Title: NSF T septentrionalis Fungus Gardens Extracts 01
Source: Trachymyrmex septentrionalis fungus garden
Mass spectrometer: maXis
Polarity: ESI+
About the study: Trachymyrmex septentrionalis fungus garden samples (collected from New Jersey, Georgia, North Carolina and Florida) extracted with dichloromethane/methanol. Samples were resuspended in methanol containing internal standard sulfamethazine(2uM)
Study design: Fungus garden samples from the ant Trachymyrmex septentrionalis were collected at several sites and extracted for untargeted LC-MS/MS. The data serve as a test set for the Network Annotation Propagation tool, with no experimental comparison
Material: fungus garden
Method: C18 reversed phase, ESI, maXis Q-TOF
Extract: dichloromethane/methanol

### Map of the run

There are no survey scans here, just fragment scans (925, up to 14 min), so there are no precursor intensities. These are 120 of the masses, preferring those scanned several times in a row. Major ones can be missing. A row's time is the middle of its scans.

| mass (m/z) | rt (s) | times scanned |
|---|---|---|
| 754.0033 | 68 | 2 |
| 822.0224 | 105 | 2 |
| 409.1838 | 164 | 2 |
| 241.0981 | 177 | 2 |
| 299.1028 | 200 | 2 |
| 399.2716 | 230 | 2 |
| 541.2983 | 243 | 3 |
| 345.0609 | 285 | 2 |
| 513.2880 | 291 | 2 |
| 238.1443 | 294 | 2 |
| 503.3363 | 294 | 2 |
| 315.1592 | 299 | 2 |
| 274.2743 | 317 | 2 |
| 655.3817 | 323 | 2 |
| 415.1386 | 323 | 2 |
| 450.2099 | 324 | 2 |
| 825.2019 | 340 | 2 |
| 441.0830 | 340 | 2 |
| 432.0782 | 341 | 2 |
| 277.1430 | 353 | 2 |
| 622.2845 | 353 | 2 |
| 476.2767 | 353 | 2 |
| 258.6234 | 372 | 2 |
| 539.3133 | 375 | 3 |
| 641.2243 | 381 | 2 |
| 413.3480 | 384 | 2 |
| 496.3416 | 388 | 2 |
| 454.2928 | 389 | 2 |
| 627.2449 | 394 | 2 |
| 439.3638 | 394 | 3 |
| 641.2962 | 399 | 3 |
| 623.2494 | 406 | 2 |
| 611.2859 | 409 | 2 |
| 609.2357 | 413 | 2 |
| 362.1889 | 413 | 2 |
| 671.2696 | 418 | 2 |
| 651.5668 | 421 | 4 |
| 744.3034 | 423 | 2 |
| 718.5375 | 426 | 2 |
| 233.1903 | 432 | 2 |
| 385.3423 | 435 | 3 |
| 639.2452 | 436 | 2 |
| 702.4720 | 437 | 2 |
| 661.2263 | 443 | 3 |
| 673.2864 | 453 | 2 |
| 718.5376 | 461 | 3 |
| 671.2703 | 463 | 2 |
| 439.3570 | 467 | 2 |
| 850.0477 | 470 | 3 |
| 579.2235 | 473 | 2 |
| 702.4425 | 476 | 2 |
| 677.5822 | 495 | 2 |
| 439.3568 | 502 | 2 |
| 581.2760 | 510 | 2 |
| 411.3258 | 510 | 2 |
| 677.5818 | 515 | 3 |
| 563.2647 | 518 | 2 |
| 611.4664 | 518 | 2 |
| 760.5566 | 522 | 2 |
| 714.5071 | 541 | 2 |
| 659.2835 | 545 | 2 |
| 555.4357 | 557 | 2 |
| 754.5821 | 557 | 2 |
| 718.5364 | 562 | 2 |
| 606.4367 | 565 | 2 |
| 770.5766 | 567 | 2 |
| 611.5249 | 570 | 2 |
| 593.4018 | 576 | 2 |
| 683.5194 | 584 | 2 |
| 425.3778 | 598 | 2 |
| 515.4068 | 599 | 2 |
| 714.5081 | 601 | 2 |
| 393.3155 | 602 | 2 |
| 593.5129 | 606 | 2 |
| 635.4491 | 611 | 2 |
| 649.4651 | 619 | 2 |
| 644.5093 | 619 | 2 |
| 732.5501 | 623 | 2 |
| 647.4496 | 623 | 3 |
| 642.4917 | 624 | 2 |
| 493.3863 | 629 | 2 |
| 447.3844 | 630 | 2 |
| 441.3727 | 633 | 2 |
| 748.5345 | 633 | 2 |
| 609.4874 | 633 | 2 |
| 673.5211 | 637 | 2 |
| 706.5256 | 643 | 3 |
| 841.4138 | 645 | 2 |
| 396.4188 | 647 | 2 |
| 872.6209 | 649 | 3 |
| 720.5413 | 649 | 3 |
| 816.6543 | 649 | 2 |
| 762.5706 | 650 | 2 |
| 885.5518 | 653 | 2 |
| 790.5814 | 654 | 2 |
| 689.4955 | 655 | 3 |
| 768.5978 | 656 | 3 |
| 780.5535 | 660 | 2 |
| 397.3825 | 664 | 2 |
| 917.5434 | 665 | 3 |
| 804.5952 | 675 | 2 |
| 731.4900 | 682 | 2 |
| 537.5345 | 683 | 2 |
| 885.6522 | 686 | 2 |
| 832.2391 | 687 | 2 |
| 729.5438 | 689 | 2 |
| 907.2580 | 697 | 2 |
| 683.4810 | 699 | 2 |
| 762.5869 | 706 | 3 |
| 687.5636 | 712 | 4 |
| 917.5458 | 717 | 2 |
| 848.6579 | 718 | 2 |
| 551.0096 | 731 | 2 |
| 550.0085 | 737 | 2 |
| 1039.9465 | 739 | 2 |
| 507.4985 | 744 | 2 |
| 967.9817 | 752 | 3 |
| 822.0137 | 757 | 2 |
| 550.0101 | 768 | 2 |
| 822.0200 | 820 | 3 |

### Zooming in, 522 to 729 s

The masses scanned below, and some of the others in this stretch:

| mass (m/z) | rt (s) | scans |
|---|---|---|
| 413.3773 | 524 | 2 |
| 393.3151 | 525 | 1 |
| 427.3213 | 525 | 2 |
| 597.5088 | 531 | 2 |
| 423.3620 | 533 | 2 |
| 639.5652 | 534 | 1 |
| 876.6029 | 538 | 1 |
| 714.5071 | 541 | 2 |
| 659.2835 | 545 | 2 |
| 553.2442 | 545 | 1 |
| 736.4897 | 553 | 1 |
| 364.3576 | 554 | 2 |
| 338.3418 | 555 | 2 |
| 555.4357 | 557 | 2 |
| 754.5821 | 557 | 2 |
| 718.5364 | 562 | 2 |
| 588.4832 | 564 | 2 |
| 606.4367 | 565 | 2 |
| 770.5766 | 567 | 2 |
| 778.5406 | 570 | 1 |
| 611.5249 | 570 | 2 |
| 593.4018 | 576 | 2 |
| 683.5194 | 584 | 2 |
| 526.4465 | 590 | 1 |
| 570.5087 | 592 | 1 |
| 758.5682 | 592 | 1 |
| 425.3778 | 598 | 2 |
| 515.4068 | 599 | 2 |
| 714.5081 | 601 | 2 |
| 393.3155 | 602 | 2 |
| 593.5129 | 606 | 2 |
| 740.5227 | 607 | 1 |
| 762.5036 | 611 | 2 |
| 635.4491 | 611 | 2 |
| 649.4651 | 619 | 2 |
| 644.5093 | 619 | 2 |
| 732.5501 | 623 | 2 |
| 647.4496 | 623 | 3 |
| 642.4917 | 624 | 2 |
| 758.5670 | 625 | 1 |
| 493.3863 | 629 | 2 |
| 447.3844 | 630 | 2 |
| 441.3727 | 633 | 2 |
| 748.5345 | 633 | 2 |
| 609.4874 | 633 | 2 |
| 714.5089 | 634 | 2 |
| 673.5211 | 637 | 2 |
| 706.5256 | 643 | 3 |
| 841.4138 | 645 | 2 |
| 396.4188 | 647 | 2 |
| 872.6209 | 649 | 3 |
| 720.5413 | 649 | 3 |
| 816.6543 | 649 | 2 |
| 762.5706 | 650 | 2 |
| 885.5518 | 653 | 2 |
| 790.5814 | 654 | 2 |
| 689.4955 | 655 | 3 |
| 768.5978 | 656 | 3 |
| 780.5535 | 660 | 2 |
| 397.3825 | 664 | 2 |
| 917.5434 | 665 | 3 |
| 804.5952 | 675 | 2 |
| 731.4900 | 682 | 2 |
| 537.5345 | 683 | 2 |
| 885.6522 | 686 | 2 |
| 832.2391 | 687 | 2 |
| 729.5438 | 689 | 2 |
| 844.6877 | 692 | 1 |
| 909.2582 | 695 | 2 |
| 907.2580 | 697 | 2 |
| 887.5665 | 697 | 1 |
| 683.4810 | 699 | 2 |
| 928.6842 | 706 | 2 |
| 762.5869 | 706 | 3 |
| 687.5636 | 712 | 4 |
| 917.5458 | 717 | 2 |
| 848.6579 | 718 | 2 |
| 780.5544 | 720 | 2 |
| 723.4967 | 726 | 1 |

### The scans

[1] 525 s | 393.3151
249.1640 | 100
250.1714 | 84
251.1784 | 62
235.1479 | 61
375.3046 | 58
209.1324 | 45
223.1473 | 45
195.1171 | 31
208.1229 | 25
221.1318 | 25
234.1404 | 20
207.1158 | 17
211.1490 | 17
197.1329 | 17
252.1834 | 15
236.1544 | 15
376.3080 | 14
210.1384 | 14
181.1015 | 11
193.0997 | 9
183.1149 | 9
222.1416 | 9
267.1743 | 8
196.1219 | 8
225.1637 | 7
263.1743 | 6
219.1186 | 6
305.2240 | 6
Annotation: Best ion formula, uncertain: C28H41O+. Confidence 0.86.
Annotated peaks:
- 375.3046 C28H39+ (H2O lost)
- 267.1743 C19H23O+ (C9H18 lost)
- 251.1784 C19H23+ (C9H18O lost)
- 250.1714 C19H22+•
- 249.1640 C19H21+ (C9H20O lost)
- 235.1479 C18H19+ (C10H22O lost)
- 234.1404 C18H18+•
- 225.1637 C17H21+ (C11H20O lost)
- 223.1473 C17H19+ (C11H22O lost)
- 221.1318 C17H17+ (C11H24O lost)
- 211.1490 C16H19+ (C12H22O lost)
- 209.1324 C16H17+ (C12H24O lost)
- 207.1158 C16H15+ (C12H26O lost)
- 197.1329 C15H17+ (C13H24O lost)
- 195.1171 C15H15+ (C13H26O lost)
- 181.1015 C14H13+

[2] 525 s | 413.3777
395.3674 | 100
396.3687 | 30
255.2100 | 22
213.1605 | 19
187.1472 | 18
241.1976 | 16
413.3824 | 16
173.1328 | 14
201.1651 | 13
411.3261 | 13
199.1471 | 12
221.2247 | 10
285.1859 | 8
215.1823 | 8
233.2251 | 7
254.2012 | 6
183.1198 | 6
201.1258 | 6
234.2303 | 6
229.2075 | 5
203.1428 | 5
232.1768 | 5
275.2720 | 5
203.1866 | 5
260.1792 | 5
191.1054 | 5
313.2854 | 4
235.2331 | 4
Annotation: C29H49O+; most likely C29H48O as [M+H]+. No structure assigned. Confidence 0.80.
Annotated peaks:
- 413.3824 C29H49O+ precursor
- 395.3674 C29H47+ (H2O lost)
- 275.2720 C20H35+ (C9H14O lost)
- 255.2100 C19H27+ (C10H22O lost)
- 233.2251 C17H29+ (C12H20O lost)
- 203.1428 C14H19O+
- 199.1471 C15H19+
- 187.1472 C14H19+
- 173.1328 C13H17+

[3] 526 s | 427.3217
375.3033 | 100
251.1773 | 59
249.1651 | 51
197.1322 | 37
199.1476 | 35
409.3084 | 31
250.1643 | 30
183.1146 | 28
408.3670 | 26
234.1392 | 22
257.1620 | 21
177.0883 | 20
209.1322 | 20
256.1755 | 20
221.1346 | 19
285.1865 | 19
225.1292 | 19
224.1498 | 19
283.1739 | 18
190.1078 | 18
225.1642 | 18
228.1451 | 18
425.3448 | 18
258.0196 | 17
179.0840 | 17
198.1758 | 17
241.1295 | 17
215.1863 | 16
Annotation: Ion formula C28H43O3+; adduct and structure open. A better scan would help confirm this. Much of the strong signal is not assigned to this ion.

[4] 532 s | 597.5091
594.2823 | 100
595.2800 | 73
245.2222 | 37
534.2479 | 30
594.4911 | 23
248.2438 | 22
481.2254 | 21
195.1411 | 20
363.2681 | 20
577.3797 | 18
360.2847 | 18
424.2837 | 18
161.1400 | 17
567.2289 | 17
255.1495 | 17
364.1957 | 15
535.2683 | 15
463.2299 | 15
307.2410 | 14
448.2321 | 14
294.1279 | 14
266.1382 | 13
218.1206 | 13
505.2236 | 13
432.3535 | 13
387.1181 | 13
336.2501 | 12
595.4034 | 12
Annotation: Best ion formula, uncertain: C36H69O6+. A better scan would help confirm this. Much of the strong signal is not assigned to this ion.

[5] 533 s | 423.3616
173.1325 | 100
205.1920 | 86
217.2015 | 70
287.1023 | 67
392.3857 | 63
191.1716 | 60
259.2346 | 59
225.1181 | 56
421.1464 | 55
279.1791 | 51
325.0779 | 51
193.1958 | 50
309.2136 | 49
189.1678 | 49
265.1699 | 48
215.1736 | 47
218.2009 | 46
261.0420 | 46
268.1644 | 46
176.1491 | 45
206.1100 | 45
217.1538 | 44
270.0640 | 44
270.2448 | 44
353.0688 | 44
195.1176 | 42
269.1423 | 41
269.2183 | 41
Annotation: Best ion formula, uncertain: C30H47O+. Much of the strong signal is not assigned to this ion.

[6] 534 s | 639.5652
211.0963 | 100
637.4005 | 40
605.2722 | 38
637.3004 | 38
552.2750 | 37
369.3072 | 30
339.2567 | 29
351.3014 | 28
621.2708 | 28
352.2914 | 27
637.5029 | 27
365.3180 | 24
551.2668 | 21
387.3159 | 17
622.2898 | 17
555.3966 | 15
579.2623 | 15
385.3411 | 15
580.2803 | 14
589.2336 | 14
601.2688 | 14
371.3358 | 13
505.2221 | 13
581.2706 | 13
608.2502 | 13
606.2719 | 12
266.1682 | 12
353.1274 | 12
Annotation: Best ion formula, uncertain: C38H75N2O5+. Much of the strong signal is not assigned to this ion.

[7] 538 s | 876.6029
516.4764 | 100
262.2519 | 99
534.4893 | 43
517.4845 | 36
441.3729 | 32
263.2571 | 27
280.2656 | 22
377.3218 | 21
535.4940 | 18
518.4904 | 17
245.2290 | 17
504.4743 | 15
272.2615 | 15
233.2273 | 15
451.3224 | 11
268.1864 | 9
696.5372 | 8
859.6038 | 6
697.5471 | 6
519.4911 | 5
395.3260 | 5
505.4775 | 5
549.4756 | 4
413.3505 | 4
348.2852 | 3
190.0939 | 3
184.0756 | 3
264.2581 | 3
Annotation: Tentatively the lipid Hex2Cer 34:2;O3 (C46H85NO14, [M+H]+). Confidence 0.66.
Annotated peaks:
- 697.5471 C37H77O11+ (C9H9NO3 lost)
- 534.4893 C34H64NO3+
- 516.4764 C34H62NO2+
- 441.3729 C30H49O2+
- 262.2519 C18H32N+
- 233.2273 C17H29+

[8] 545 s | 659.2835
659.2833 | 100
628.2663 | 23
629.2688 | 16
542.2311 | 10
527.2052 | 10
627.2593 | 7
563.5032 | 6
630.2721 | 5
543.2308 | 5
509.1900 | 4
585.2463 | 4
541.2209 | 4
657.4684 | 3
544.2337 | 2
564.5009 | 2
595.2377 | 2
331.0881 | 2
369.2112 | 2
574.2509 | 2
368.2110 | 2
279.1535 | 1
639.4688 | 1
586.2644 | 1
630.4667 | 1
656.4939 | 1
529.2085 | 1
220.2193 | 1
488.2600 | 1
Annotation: Best ion formula, uncertain: C37H40N4NaO6+. Confidence 0.72.
Annotated peaks:
- 659.2833 C37H40N4NaO6+ precursor
- 628.2663 C36H37N4NaO5+•
- 627.2593 C36H36N4NaO5+ (CH4O lost)
- 586.2644 C35H37N3NaO4+ (C2H3NO2 lost)
- 543.2308 C29H34N3NaO6+•
- 527.2052 C31H28N4NaO3+ (C6H12O3 lost)
- 509.1900 C28H28N3NaO5+•
- 331.0881 C14H16N2NaO6+
- 279.1535 C11H23N2O6+
Ranked candidates for C37H40N4O6 [M+Na]+:
- C=CC1=C(C)C2=CC3=NC(=C(CC(=O)OC)C4=NC(=CC5=NC(=CC1=N2)C(C)=C5CC)C(C)=C4C(=O)OC)C(CCC(=O)OC)C3C, p=19%
- C=Cc1c2[nH]c(c1C)C=C1NC(=C3c4[nH]c(c(C)c4C(=O)C3C(=O)OC)C=c3[nH]c(c(C=O)c3CC)=C2)C(CCC(=O)OCC)C1C, p=19%
- not listed, p=62%

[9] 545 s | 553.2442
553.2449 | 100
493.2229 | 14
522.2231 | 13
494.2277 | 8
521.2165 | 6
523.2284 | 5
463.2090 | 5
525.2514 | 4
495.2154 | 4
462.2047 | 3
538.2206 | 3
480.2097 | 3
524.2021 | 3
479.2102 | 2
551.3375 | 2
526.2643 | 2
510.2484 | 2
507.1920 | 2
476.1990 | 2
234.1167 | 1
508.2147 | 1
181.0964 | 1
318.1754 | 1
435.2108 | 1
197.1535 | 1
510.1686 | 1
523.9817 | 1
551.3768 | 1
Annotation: Precursor loses CH4O to 521.2165, C2H4O2 to 493.2229.

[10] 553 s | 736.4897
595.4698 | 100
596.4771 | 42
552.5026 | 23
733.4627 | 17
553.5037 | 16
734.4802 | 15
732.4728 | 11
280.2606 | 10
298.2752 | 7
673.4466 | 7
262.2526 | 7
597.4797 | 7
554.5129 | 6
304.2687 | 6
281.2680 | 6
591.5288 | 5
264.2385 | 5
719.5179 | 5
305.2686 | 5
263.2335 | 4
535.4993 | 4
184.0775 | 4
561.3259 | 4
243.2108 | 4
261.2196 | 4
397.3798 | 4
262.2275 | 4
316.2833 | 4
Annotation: Fragments are those of a phosphatidylethanolamine. Mass fits PE 36:6, C41H70NO8P, as [M+H]+.
Annotated peaks:
- 305.2686 C17H37O4+
- 298.2752 C18H36NO2+
- 262.2526 C18H32N+

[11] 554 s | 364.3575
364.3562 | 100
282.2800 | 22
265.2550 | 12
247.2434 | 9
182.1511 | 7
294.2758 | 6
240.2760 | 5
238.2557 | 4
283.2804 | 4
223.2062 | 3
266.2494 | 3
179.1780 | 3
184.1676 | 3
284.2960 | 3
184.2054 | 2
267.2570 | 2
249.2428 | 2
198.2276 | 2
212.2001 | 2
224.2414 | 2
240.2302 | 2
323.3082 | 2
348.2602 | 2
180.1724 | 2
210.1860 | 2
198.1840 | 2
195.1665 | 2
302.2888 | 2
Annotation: C24H46NO+; most likely C24H45NO as [M+H]+. No structure assigned.

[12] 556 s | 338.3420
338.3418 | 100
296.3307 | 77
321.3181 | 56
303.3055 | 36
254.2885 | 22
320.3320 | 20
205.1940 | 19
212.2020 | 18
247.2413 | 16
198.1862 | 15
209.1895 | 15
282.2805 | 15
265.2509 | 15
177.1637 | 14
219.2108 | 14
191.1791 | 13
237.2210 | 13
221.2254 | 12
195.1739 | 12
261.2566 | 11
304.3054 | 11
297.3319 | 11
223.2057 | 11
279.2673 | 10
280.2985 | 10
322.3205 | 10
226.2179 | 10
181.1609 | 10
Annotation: Tentatively the lipid FA 22:1 amide (C22H43NO, [M+H]+).

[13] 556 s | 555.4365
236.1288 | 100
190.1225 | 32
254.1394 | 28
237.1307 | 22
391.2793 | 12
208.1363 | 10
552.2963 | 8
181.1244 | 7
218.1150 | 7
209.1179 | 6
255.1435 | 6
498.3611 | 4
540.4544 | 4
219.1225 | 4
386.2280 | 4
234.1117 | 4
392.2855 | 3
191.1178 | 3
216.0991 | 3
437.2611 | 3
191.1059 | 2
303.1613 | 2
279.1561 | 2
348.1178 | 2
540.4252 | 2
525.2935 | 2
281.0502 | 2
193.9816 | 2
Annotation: Best ion formula, uncertain: C31H59N2O6+. This ion alone may not settle the call. Confidence 0.87.
Annotated peaks:
- 391.2793 C19H39N2O6+ (C12H20 lost)
- 254.1394 C13H20NO4+
- 236.1288 C13H18NO3+
- 209.1179 C12H17O3+
- 190.1225 C12H16NO+

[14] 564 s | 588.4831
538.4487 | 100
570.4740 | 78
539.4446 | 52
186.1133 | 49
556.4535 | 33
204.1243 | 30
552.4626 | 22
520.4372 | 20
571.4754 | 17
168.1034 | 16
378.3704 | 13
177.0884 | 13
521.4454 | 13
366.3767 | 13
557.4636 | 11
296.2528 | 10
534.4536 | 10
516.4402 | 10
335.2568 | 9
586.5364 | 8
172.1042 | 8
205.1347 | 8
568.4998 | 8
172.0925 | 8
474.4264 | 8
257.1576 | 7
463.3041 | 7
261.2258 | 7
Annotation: C33H66NO7+; most likely C33H65NO7 as [M+H]+. No structure assigned. Confidence 0.93.
Annotated peaks:
- 570.4740 C33H64NO6+ (H2O lost)
- 552.4626 C33H62NO5+ (2 H2O lost)
- 538.4487 C32H60NO5+
- 534.4536 C33H60NO4+ (3 H2O lost)
- 521.4454 C32H59NO4+•
- 520.4372 C32H58NO4+
- 516.4402 C33H58NO3+
- 186.1133 C9H16NO3+

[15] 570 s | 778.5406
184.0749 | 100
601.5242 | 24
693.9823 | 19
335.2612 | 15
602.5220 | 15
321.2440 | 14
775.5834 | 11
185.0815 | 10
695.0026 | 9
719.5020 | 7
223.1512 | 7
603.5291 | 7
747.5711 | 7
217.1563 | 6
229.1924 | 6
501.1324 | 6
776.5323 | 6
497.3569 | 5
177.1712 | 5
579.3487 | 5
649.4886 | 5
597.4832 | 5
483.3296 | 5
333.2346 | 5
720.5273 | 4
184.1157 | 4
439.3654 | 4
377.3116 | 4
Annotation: Tentatively the lipid PC 36:6 (C44H76NO8P, [M+H]+). A better scan would help confirm this. Confidence 0.60.
Annotated peaks:
- 719.5020 C42H72O7P+ (C2H5NO lost)
- 597.4832 C32H70O7P+ (C12H7NO lost)
- 335.2612 C24H33N+•
- 185.0815 C9H13O4+
- 184.0749 C12H10NO+

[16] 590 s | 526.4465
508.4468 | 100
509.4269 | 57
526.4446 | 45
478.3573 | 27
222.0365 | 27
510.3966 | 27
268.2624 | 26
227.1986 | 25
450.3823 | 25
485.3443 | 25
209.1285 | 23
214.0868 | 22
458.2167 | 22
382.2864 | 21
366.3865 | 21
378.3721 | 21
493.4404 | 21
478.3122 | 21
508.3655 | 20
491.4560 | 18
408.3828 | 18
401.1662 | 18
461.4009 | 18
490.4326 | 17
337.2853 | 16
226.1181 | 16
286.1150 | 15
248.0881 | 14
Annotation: Best ion formula, uncertain: C31H60NO5+. A better scan would help confirm this.

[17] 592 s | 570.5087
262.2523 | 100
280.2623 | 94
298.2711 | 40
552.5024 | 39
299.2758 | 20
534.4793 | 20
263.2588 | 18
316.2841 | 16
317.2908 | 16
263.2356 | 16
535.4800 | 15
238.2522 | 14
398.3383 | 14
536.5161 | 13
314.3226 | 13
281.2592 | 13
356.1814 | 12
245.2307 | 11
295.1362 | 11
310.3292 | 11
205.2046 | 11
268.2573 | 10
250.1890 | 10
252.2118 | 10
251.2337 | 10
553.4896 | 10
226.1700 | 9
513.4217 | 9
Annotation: Ion formula C34H68NO5+; adduct and structure open. Confidence 0.95.
Annotated peaks:
- 316.2841 C18H38NO3+
- 280.2623 C18H34NO+
- 263.2356 C18H31O+
- 262.2523 C18H32N+
- 238.2522 C16H32N+

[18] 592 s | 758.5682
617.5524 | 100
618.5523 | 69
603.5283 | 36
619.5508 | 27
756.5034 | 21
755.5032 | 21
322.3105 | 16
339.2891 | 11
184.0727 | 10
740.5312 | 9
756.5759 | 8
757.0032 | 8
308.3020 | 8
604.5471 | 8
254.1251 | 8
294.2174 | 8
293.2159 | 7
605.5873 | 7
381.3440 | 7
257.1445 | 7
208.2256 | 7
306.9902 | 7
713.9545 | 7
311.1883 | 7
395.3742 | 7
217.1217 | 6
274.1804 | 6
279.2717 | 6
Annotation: Ion formula C42H81NO8P+; adduct and structure open. Confidence 0.99. Class: Glycerophospholipids.
Annotated peaks:
- 617.5524 C40H73O4+ (C2H8NO4P lost)
- 605.5873 C40H77O3+ (C2H4NO5P lost)
- 339.2891 C21H39O3+
- 322.3105 C21H40NO+
- 274.1804 C17H24NO2+
- 217.1217 C14H17O2+
- 184.0727 C5H15NO4P+

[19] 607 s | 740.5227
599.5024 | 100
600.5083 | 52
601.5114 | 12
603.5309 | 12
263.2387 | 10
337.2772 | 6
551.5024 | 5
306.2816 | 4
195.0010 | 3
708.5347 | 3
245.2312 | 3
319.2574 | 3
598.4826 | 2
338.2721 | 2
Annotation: PE 36:4, C41H74NO8P, [M+H]+; phosphatidylethanolamine by its class-specific fragments.
Annotated peaks:
- 600.5083 C35H71NO4P+ (C6H4O4 lost)
- 599.5024 C39H67O4+ (C2H8NO4P lost)
- 551.5024 C35H67O4+ (C6H8NO4P lost)

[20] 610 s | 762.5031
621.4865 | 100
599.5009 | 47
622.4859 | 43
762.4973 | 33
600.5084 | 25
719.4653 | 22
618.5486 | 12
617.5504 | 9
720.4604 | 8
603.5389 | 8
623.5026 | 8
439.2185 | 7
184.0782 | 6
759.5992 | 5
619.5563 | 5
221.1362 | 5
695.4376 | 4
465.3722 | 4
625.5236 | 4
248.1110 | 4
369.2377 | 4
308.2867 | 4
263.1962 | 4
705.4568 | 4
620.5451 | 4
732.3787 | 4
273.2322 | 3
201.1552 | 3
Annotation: Elutes with scan 19, and the two masses fit one molecule, C41H74NO8P, as [M+H]+ there and [M+Na]+ here. That would make the ion C41H74NNaO8P+.
Annotated peaks:
- 762.4973 C41H74NNaO8P+ precursor
- 617.5504 C40H73O4+ (CHNNaO4P lost)

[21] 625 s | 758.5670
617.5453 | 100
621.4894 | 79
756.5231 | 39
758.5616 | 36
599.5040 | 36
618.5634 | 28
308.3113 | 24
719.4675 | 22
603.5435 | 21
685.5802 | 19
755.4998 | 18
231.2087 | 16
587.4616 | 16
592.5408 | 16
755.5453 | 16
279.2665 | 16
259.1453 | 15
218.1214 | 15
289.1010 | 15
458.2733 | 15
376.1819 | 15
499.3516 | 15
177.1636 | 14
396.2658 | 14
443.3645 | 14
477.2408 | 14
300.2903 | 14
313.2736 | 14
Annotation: PE 37:2, C42H80NO8P, [M+H]+; phosphatidylethanolamine by its class-specific fragments.
Annotated peaks:
- 758.5616 C42H81NO8P+ precursor
- 621.4894 C41H65O4+
- 599.5040 C39H67O4+
- 592.5408 C34H75NO4P+ (C8H6O4 lost)
- 443.3645 C26H52O3P+
- 396.2658 C22H39NO3P+
- 313.2736 C19H37O3+
- 300.2903 C18H38NO2+
- 259.1453 C13H24O3P+
- 177.1636 C13H21+

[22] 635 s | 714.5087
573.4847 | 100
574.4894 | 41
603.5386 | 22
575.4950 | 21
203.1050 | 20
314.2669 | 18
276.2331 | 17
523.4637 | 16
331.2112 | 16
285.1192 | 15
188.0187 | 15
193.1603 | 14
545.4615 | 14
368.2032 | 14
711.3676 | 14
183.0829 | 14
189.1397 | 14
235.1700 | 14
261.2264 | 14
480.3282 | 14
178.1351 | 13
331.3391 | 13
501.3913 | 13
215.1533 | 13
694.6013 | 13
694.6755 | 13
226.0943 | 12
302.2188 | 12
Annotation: Best ion formula, uncertain: C39H73NO8P+. A better scan would help confirm this.

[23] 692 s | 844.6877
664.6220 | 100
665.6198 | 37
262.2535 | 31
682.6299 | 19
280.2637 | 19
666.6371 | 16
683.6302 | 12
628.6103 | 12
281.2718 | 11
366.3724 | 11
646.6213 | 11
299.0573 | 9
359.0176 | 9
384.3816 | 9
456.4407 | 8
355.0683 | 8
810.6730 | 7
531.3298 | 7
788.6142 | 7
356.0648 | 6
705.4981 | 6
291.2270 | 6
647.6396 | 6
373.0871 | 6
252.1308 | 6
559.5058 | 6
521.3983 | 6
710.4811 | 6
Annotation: C48H94NO10+; most likely C48H93NO10 as [M+H]+. No structure assigned. Confidence 0.95. Class: Sphingolipids.
Annotated peaks:
- 683.6302 C46H83O3+
- 666.6371 C42H84NO4+ (C6H10O6 lost)
- 665.6198 C46H81O2+
- 664.6220 C42H82NO4+ (C6H12O6 lost)
- 456.4407 C28H58NO3+
- 384.3816 C24H50NO2+
- 366.3724 C24H48NO+
- 280.2637 C18H34NO+
- 262.2535 C18H32N+

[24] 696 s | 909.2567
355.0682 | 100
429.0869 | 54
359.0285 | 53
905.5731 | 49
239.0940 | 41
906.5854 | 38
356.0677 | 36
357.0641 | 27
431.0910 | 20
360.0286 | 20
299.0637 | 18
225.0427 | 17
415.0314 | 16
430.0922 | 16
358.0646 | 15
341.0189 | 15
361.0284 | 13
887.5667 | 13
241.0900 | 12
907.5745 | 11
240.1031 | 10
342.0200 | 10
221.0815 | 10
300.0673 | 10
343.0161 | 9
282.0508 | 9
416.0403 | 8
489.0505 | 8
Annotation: Reads as siloxane background ion. Confidence 0.95.

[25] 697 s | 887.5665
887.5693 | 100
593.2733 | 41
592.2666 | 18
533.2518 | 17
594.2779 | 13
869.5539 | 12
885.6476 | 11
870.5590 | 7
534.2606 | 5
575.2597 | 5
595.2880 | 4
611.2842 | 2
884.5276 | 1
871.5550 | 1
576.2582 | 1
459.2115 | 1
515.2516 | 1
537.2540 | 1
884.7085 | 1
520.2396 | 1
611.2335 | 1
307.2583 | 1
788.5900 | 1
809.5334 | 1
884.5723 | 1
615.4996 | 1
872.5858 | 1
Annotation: C55H75N4O6+; most likely C55H74N4O6 as [M+H]+. No structure assigned. Confidence 0.94.
Annotated peaks:
- 887.5693 C55H75N4O6+ precursor
- 869.5539 C55H73N4O5+ (H2O lost)
- 611.2842 C35H39N4O6+
- 595.2880 C35H39N4O5+
- 593.2733 C35H37N4O5+
- 592.2666 C37H38NO6+
- 534.2606 C30H36N3O6+

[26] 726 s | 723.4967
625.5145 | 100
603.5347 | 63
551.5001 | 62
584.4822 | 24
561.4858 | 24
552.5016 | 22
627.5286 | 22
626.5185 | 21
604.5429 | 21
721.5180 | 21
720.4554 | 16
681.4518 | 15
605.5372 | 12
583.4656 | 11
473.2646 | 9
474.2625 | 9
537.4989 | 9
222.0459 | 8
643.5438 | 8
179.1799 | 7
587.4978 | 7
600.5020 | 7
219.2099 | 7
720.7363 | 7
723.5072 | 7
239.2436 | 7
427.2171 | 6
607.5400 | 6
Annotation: Best ion formula, uncertain: C41H72O8P+.

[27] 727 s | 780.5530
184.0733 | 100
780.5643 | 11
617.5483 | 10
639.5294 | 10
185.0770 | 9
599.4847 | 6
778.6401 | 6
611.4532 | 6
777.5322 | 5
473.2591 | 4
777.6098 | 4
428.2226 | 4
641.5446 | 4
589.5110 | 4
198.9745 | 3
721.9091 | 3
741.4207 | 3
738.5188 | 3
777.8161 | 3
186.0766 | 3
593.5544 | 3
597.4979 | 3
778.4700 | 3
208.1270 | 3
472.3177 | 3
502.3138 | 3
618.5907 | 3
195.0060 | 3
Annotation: Ion formula C44H79NO8P+; adduct and structure open. Confidence 0.91. Class: Glycerophospholipids.
Annotated peaks:
- 617.5483 C40H73O4+ (C4H6NO4P lost)
- 184.0733 C5H15NO4P+

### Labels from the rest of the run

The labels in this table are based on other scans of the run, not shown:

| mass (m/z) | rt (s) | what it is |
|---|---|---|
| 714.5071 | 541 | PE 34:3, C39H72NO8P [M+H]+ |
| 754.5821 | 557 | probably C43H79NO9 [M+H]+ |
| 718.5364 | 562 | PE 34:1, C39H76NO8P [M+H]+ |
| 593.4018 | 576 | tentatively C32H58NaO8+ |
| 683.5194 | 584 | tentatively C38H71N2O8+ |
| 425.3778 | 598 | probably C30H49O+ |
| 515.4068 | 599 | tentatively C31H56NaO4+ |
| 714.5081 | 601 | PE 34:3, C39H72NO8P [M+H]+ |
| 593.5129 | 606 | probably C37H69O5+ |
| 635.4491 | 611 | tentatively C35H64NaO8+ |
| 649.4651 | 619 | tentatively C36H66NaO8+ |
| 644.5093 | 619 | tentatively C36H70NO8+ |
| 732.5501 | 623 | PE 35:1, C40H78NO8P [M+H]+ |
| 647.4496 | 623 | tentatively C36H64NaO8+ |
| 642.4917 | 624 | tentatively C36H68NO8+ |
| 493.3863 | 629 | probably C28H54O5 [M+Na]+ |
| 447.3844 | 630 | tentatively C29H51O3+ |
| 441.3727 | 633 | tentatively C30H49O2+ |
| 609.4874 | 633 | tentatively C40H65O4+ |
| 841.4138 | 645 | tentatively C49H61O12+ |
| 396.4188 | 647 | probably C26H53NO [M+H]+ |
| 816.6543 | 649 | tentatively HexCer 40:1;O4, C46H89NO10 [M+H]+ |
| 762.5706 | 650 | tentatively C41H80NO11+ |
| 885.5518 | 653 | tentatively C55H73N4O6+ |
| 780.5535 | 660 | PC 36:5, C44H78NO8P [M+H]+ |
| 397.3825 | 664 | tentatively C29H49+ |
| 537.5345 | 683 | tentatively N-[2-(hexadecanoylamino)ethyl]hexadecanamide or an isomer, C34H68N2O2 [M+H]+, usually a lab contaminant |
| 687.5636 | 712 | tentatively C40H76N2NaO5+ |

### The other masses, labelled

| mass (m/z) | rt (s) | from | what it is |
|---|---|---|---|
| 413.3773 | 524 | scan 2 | probably C29H48O [M+H]+ |
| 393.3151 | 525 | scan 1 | tentatively C28H41O+ |
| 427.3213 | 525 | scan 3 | probably C28H43O3+ (the spectrum may be mixed) |
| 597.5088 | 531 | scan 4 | tentatively C36H69O6+ (the spectrum may be mixed) |
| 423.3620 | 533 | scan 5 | tentatively C30H47O+ (the spectrum may be mixed) |
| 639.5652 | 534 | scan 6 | tentatively C38H75N2O5+ (the spectrum may be mixed) |
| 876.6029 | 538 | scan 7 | tentatively Hex2Cer 34:2;O3, C46H85NO14 [M+H]+ |
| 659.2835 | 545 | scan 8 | tentatively C37H40N4NaO6+ |
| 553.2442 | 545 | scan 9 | unlabelled |
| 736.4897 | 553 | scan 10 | PE 36:6, C41H70NO8P [M+H]+ |
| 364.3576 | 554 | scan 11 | probably C24H45NO [M+H]+ |
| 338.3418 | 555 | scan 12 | tentatively FA 22:1 amide, C22H43NO [M+H]+, usually a lab contaminant |
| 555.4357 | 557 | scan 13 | tentatively C31H59N2O6+ |
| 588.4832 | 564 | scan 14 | probably C33H65NO7 [M+H]+ |
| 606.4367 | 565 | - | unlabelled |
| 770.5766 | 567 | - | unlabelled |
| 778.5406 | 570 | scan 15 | tentatively PC 36:6, C44H76NO8P [M+H]+ |
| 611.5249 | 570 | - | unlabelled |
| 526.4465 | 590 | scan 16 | tentatively C31H60NO5+ |
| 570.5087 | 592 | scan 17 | C34H68NO5+ |
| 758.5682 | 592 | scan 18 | C42H81NO8P+ |
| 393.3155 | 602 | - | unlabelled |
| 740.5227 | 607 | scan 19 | PE 36:4, C41H74NO8P [M+H]+ |
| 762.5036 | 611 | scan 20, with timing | probably [M+Na]+ of the molecule that gives 740.5227 (PE 36:4) |
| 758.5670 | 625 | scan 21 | PE 37:2, C42H80NO8P [M+H]+ |
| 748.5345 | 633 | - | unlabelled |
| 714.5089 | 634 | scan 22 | tentatively C39H73NO8P+ |
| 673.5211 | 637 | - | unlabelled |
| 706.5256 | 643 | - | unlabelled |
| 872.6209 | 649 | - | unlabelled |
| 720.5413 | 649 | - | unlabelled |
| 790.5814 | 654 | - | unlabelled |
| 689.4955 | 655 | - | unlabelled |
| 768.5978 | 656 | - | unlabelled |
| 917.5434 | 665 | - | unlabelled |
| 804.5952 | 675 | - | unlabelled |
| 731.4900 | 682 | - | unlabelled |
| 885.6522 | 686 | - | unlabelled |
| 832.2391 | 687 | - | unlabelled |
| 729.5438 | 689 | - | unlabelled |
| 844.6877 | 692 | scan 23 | probably C48H93NO10 [M+H]+ |
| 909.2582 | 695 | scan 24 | probably a siloxane background ion |
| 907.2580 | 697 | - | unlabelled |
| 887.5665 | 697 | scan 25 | probably C55H74N4O6 [M+H]+ |
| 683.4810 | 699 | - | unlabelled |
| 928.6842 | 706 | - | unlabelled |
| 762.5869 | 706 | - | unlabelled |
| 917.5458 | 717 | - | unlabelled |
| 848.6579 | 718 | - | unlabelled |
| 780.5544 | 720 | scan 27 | C44H79NO8P+ |
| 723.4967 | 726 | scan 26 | tentatively C41H72O8P+ |

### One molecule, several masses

- At 607 s, 2 masses probably come from one molecule, PE 36:4 (C41H74NO8P): 740.5227 [M+H]+ and 762.5036 [M+Na]+.